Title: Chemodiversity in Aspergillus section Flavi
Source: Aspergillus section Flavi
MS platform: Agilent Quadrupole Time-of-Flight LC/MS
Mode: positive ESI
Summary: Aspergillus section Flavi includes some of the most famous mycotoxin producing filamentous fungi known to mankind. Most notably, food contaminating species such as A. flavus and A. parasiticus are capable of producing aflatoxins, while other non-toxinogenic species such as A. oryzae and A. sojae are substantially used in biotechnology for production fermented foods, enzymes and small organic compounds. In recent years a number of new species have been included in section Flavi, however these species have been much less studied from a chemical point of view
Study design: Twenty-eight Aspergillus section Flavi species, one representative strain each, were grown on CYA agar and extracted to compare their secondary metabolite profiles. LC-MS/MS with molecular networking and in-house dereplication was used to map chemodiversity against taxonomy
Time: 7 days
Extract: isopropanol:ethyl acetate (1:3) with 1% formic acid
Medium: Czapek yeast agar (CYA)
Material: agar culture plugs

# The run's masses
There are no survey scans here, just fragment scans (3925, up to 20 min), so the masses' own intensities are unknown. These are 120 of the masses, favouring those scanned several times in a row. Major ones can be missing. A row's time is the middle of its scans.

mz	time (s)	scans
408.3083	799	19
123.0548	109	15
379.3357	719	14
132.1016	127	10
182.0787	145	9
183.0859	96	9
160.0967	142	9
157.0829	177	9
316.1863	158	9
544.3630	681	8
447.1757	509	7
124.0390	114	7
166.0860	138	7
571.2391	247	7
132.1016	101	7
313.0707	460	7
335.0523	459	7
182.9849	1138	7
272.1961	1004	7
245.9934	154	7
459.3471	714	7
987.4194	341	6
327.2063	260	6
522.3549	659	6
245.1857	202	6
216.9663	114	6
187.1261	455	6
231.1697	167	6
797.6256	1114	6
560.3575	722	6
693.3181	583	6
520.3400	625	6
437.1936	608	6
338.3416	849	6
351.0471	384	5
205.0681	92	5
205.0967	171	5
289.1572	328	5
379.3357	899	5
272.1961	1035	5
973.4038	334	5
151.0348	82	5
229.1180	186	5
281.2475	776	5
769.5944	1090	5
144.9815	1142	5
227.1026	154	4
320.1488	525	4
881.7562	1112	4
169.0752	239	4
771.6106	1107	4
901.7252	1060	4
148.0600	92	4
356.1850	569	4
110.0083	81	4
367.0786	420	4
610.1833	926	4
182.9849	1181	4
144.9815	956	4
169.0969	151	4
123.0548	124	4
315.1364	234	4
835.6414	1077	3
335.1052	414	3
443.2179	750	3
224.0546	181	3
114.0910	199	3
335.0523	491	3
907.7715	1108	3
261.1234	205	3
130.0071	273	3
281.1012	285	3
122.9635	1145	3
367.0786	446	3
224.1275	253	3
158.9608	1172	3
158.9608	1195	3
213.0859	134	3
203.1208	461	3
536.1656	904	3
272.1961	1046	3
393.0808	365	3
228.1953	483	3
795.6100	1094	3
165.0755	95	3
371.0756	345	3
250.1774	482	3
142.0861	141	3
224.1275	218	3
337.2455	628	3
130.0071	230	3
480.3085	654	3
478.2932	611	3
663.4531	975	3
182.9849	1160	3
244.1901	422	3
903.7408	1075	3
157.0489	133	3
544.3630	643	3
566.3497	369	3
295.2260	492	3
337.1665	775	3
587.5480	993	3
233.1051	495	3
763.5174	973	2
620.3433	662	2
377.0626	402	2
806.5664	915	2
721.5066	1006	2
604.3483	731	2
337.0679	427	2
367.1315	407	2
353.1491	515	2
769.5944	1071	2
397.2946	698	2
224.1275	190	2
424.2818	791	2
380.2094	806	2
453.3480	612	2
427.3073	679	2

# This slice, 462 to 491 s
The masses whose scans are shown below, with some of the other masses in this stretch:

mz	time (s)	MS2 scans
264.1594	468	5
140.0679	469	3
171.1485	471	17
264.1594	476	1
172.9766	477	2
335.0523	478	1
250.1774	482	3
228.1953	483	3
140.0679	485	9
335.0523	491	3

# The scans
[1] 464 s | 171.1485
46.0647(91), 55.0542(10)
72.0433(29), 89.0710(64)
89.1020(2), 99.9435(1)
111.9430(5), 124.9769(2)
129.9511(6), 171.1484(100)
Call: [M+H]+ of C9H18N2O, probably 3-Cyclohexyl-1,1-dimethylurea, CN(C)C(=O)NC1CCCCC1.
Annotated peaks:
- 171.1484 precursor
- 89.0710 C3H9N2O+ (C6H10 lost)
- 72.0433 C3H6NO+ (C6H13N lost)
- 55.0542 C4H7+
- 46.0647 C2H8N+
Chance of each structure for C9H18N2O [M+H]+:
- 73% 3-Cyclohexyl-1,1-dimethylurea, CN(C)C(=O)NC1CCCCC1
- 27% something else

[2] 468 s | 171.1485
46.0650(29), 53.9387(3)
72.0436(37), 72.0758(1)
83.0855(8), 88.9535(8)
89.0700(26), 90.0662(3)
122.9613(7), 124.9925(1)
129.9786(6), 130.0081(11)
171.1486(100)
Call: [M+H]+ of C9H18N2O, probably 3-Cyclohexyl-1,1-dimethylurea, CN(C)C(=O)NC1CCCCC1. Class: Organic carbonic acids and derivatives.
Annotated peaks:
- 171.1486 precursor
- 89.0700 C3H9N2O+ (C6H10 lost)
- 83.0855 C6H11+ (C3H8N2O lost)
- 72.0436 C3H6NO+ (C6H13N lost)
- 46.0650 C2H8N+
Chance of each structure for C9H18N2O [M+H]+:
- 71% 3-Cyclohexyl-1,1-dimethylurea, CN(C)C(=O)NC1CCCCC1
- 29% something else

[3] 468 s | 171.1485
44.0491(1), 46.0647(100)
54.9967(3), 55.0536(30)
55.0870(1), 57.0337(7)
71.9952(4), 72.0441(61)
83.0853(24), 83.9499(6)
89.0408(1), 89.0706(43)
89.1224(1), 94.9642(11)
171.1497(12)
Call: [M+H]+ of C9H18N2O, probably 3-Cyclohexyl-1,1-dimethylurea, CN(C)C(=O)NC1CCCCC1. Class: Organic carbonic acids and derivatives.
Annotated peaks:
- 171.1497 precursor
- 89.0706 C3H9N2O+ (C6H10 lost)
- 83.0853 C6H11+ (C3H8N2O lost)
- 72.0441 C3H6NO+ (C6H13N lost)
- 57.0337 C3H5O+
- 55.0536 C4H7+
- 46.0647 C2H8N+
Chance of each structure for C9H18N2O [M+H]+:
- 74% 3-Cyclohexyl-1,1-dimethylurea, CN(C)C(=O)NC1CCCCC1
- 26% something else

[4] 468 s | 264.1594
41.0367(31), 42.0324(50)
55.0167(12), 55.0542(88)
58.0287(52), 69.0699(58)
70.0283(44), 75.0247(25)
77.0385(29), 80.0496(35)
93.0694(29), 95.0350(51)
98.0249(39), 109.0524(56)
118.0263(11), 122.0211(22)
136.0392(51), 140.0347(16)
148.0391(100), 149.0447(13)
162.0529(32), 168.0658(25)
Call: Ion C15H22NO3+, likely [M+H]+ of C15H21NO3; structure open.
Annotated peaks:
- 168.0658 C8H10NO3+ (C7H12 lost)
- 148.0391 C8H6NO2+
- 140.0347 C6H6NO3+
- 136.0392 C7H6NO2+
- 109.0524 C6H7NO+•
- 93.0694 C7H9+
- 80.0496 C5H6N+
- 77.0385 C6H5+
- 70.0283 C3H4NO+
- 69.0699 C5H9+
- 58.0287 C2H4NO+
- 55.0542 C4H7+

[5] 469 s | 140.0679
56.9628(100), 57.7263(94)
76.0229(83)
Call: Ion formula probably C5H11NNaO2+. A better scan would help confirm this. Some main peaks are unassigned, so the spectrum may be mixed.

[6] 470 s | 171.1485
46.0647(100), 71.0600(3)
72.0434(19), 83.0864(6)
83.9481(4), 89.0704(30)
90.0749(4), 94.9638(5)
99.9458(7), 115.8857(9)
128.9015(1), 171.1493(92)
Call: [M+H]+ of C9H18N2O, probably 3-Cyclohexyl-1,1-dimethylurea, CN(C)C(=O)NC1CCCCC1. Class: Organic carbonic acids and derivatives.
Annotated peaks:
- 171.1493 precursor
- 89.0704 C3H9N2O+ (C6H10 lost)
- 72.0434 C3H6NO+ (C6H13N lost)
- 46.0647 C2H8N+
Chance of each structure for C9H18N2O [M+H]+:
- 71% 3-Cyclohexyl-1,1-dimethylurea, CN(C)C(=O)NC1CCCCC1
- 29% something else

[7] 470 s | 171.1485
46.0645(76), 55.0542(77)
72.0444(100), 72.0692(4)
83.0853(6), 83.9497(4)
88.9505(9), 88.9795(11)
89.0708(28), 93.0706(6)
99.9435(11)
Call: [M+H]+ of C9H18N2O, probably 3-Cyclohexyl-1,1-dimethylurea, CN(C)C(=O)NC1CCCCC1.
Annotated peaks:
- 93.0706 C7H9+
- 89.0708 C3H9N2O+ (C6H10 lost)
- 83.0853 C6H11+ (C3H8N2O lost)
- 72.0444 C3H6NO+ (C6H13N lost)
- 55.0542 C4H7+
- 46.0645 C2H8N+
Chance of each structure for C9H18N2O [M+H]+:
- 73% 3-Cyclohexyl-1,1-dimethylurea, CN(C)C(=O)NC1CCCCC1
- 27% something else

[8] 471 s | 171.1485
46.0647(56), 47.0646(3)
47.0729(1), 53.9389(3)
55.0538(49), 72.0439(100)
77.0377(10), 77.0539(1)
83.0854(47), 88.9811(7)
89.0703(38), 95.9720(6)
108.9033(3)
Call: [M+H]+ of C9H18N2O, probably 3-Cyclohexyl-1,1-dimethylurea, CN(C)C(=O)NC1CCCCC1. Class: Organic carbonic acids and derivatives.
Annotated peaks:
- 89.0703 C3H9N2O+ (C6H10 lost)
- 83.0854 C6H11+ (C3H8N2O lost)
- 77.0377 C6H5+
- 72.0439 C3H6NO+ (C6H13N lost)
- 55.0538 C4H7+
- 46.0647 C2H8N+
Chance of each structure for C9H18N2O [M+H]+:
- 74% 3-Cyclohexyl-1,1-dimethylurea, CN(C)C(=O)NC1CCCCC1
- 26% something else

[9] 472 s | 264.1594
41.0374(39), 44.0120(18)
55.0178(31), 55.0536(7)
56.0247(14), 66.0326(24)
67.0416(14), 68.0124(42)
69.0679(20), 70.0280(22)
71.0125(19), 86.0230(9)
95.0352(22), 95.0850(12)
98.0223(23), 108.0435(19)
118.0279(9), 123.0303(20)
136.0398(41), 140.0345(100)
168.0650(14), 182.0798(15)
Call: Ion C15H22NO3+, likely [M+H]+ of C15H21NO3; structure open. Class: Pyridines and derivatives.
Annotated peaks:
- 182.0798 C9H12NO3+ (C6H10 lost)
- 168.0650 C8H10NO3+ (C7H12 lost)
- 140.0345 C6H6NO3+
- 136.0398 C7H6NO2+
- 123.0303 C6H5NO2+•
- 118.0279 C7H4NO+
- 108.0435 C6H6NO+
- 95.0850 C7H11+
- 86.0230 C3H4NO2+
- 71.0125 C3H3O2+
- 70.0280 C3H4NO+
- 68.0124 C3H2NO+
- 55.0536 C4H7+
- 55.0178 C3H3O+
Chance of each structure for C15H21NO3 [M+H]+:
- 38% Pyridoxatin, C=CC1CC(C)CC(C)C1c1c(O)ccn(O)c1=O
- 62% something else

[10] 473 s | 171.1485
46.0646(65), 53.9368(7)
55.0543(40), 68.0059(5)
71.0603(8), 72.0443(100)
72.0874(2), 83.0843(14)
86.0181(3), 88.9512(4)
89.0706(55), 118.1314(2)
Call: [M+H]+ of C9H18N2O, probably 3-Cyclohexyl-1,1-dimethylurea, CN(C)C(=O)NC1CCCCC1. Class: Organic carbonic acids and derivatives.
Annotated peaks:
- 89.0706 C3H9N2O+ (C6H10 lost)
- 72.0443 C3H6NO+ (C6H13N lost)
- 71.0603 C3H7N2+
- 55.0543 C4H7+
- 46.0646 C2H8N+
Chance of each structure for C9H18N2O [M+H]+:
- 74% 3-Cyclohexyl-1,1-dimethylurea, CN(C)C(=O)NC1CCCCC1
- 26% something else

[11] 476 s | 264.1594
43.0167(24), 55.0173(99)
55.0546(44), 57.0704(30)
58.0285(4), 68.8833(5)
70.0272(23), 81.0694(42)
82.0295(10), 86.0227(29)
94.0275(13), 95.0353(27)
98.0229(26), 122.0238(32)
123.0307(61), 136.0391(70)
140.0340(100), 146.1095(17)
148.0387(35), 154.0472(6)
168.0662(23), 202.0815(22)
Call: Ion C15H22NO3+, likely [M+H]+ of C15H21NO3; structure open.
Annotated peaks:
- 148.0387 C8H6NO2+
- 146.1095 C11H14+•
- 140.0340 C6H6NO3+
- 136.0391 C7H6NO2+
- 123.0307 C6H5NO2+•
- 122.0238 C6H4NO2+
- 98.0229 C4H4NO2+
- 86.0227 C3H4NO2+
- 82.0295 C4H4NO+
- 81.0694 C6H9+
- 58.0285 C2H4NO+
- 57.0704 C4H9+
- 55.0546 C4H7+
- 55.0173 C3H3O+
- 43.0167 C2H3O+
Chance of each structure for C15H21NO3 [M+H]+:
- 48% Pyridoxatin, C=CC1CC(C)CC(C)C1c1c(O)ccn(O)c1=O
- 6% C=C(C)C1CCC(C)CC1c1c(O)ccn(O)c1=O
- 6% CC1CCC2C(C1)c1c(ccn(O)c1=O)OC2(C)C
- 40% something else

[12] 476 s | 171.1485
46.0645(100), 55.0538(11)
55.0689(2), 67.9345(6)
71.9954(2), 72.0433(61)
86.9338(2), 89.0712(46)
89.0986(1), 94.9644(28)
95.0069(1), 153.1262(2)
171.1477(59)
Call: Ion C9H19N2O+, likely [M+H]+ of C9H18N2O; structure open. Class: Organic carbonic acids and derivatives. A better scan would help confirm this.
Annotated peaks:
- 171.1477 precursor
- 89.0712 C3H9N2O+ (C6H10 lost)
- 72.0433 C3H6NO+ (C6H13N lost)
- 55.0538 C4H7+
- 46.0645 C2H8N+
Chance of each structure for C9H18N2O [M+H]+:
- 35% 3-Cyclohexyl-1,1-dimethylurea, CN(C)C(=O)NC1CCCCC1
- 65% something else

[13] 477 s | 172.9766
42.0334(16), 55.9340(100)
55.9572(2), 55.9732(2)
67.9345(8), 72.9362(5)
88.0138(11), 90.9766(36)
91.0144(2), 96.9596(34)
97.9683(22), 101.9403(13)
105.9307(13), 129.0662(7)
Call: Reads as inorganic or metal-containing ion.

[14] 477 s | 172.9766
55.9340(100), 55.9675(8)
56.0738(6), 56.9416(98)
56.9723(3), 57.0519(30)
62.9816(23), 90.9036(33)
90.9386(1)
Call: Reads as inorganic or metal-containing ion.

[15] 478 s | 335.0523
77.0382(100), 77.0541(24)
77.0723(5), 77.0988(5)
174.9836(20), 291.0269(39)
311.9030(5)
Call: [M+Na]+ of C17H12O6; best candidate, uncertain: Aflatoxin b1, COc1cc2c(c3oc(=O)c4c(c13)CCC4=O)C1C=COC1O2.
Annotated peaks:
- 77.0382 C6H5+
Chance of each structure for C17H12O6 [M+Na]+:
- 52% Aflatoxin b1, COc1cc2c(c3oc(=O)c4c(c13)CCC4=O)C1C=COC1O2
- 48% something else

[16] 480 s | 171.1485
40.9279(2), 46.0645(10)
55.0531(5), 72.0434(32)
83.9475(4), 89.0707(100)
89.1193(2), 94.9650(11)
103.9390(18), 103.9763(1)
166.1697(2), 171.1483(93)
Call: Ion C9H19N2O+, likely [M+H]+ of C9H18N2O; structure open. Class: Organic carbonic acids and derivatives. A better scan would help confirm this.
Annotated peaks:
- 171.1483 precursor
- 89.0707 C3H9N2O+ (C6H10 lost)
- 72.0434 C3H6NO+ (C6H13N lost)
- 55.0531 C4H7+
- 46.0645 C2H8N+
Chance of each structure for C9H18N2O [M+H]+:
- 31% 3-Cyclohexyl-1,1-dimethylurea, CN(C)C(=O)NC1CCCCC1
- 69% something else

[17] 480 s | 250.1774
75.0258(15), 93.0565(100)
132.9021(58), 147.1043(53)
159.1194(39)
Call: The ion is C13H25NNaO2+. This ion alone may not settle the call.

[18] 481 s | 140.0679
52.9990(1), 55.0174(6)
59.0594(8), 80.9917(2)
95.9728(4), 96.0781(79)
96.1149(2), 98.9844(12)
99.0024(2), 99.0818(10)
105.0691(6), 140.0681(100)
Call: Ion C5H11NNaO2+, likely [M+Na]+ of C5H11NO2; structure open. A better scan would help confirm this.
Annotated peaks:
- 140.0681 precursor
- 96.0781 C4H11NNa+ (CO2 lost)
- 55.0174 C3H3O+

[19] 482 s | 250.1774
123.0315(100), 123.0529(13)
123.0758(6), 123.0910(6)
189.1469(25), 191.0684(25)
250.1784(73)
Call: The ion is C13H25NNaO2+. This ion alone may not settle the call.

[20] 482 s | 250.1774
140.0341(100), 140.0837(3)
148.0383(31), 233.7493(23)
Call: The ion is C13H25NNaO2+. This ion alone may not settle the call. Some main peaks are unassigned, so the spectrum may be mixed.

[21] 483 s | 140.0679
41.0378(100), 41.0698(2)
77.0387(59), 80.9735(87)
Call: Ion formula probably C5H11NNaO2+. A better scan would help confirm this. Some main peaks are unassigned, so the spectrum may be mixed.

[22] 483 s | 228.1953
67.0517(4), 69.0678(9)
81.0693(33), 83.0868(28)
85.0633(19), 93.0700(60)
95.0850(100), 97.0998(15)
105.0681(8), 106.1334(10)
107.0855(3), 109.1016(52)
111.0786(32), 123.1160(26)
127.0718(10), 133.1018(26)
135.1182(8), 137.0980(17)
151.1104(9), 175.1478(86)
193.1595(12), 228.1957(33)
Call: The ion is C13H26NO2+. Class: Fatty Acyls. A better scan would help confirm this.
Annotated peaks:
- 228.1957 precursor
- 175.1478 C13H19+ (2 H2O + NH3 lost)
- 151.1104 C10H15O+
- 133.1018 C10H13+
- 123.1160 C9H15+
- 109.1016 C8H13+
- 95.0850 C7H11+
- 93.0700 C7H9+
- 81.0693 C6H9+

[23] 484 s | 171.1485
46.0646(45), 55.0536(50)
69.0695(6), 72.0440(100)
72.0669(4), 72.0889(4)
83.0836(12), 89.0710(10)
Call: [M+H]+ of C9H18N2O, probably 3-Cyclohexyl-1,1-dimethylurea, CN(C)C(=O)NC1CCCCC1. Class: Organic carbonic acids and derivatives.
Annotated peaks:
- 89.0710 C3H9N2O+ (C6H10 lost)
- 72.0440 C3H6NO+ (C6H13N lost)
- 69.0695 C5H9+
- 55.0536 C4H7+
- 46.0646 C2H8N+
Chance of each structure for C9H18N2O [M+H]+:
- 74% 3-Cyclohexyl-1,1-dimethylurea, CN(C)C(=O)NC1CCCCC1
- 26% something else

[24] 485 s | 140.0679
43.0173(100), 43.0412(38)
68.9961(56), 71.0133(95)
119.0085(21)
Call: Ion C5H11NNaO2+, likely [M+Na]+ of C5H11NO2; structure open. A better scan would help confirm this.
Annotated peaks:
- 71.0133 C3H3O2+
- 43.0173 C2H3O+ (C3H8NNaO lost)
Chance of each structure for C5H11NO2 [M+Na]+:
- 42% 4-Methylmorpholine-N-oxide, C[N+]1([O-])CCOCC1
- 58% something else

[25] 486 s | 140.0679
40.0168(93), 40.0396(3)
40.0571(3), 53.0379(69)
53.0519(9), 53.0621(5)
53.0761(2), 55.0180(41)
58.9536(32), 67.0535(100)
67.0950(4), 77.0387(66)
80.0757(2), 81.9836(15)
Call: Ion formula probably C5H11NNaO2+. A better scan would help confirm this.
Annotated peaks:
- 67.0535 C5H7+
- 55.0180 C3H3O+
- 53.0379 C4H5+

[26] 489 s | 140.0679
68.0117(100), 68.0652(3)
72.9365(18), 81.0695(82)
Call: Ion formula probably C5H11NNaO2+. A better scan would help confirm this. Some main peaks are unassigned, so the spectrum may be mixed.

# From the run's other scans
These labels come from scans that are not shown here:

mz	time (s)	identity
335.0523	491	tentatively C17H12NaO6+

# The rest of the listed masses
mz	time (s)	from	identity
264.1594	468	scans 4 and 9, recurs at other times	probably C15H21NO3 [M+H]+ (perhaps background, or a peak's tail)
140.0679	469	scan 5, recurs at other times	tentatively C5H11NNaO2+ (the spectrum may be mixed) (perhaps background, or a peak's tail)
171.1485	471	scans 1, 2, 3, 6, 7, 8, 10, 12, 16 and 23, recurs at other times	likely 3-Cyclohexyl-1,1-dimethylurea, C9H18N2O [M+H]+ (perhaps background, or a peak's tail)
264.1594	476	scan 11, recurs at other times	probably C15H21NO3 [M+H]+ (perhaps background, or a peak's tail)
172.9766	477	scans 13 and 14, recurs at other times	probably an inorganic or metal-containing ion (perhaps background, or a peak's tail)
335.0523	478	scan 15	tentatively Aflatoxin b1, C17H12O6 [M+Na]+
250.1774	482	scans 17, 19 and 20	probably C13H25NNaO2+
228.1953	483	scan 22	probably C13H26NO2+
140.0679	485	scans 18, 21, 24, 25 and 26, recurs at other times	probably C5H11NO2 [M+Na]+ (perhaps background, or a peak's tail)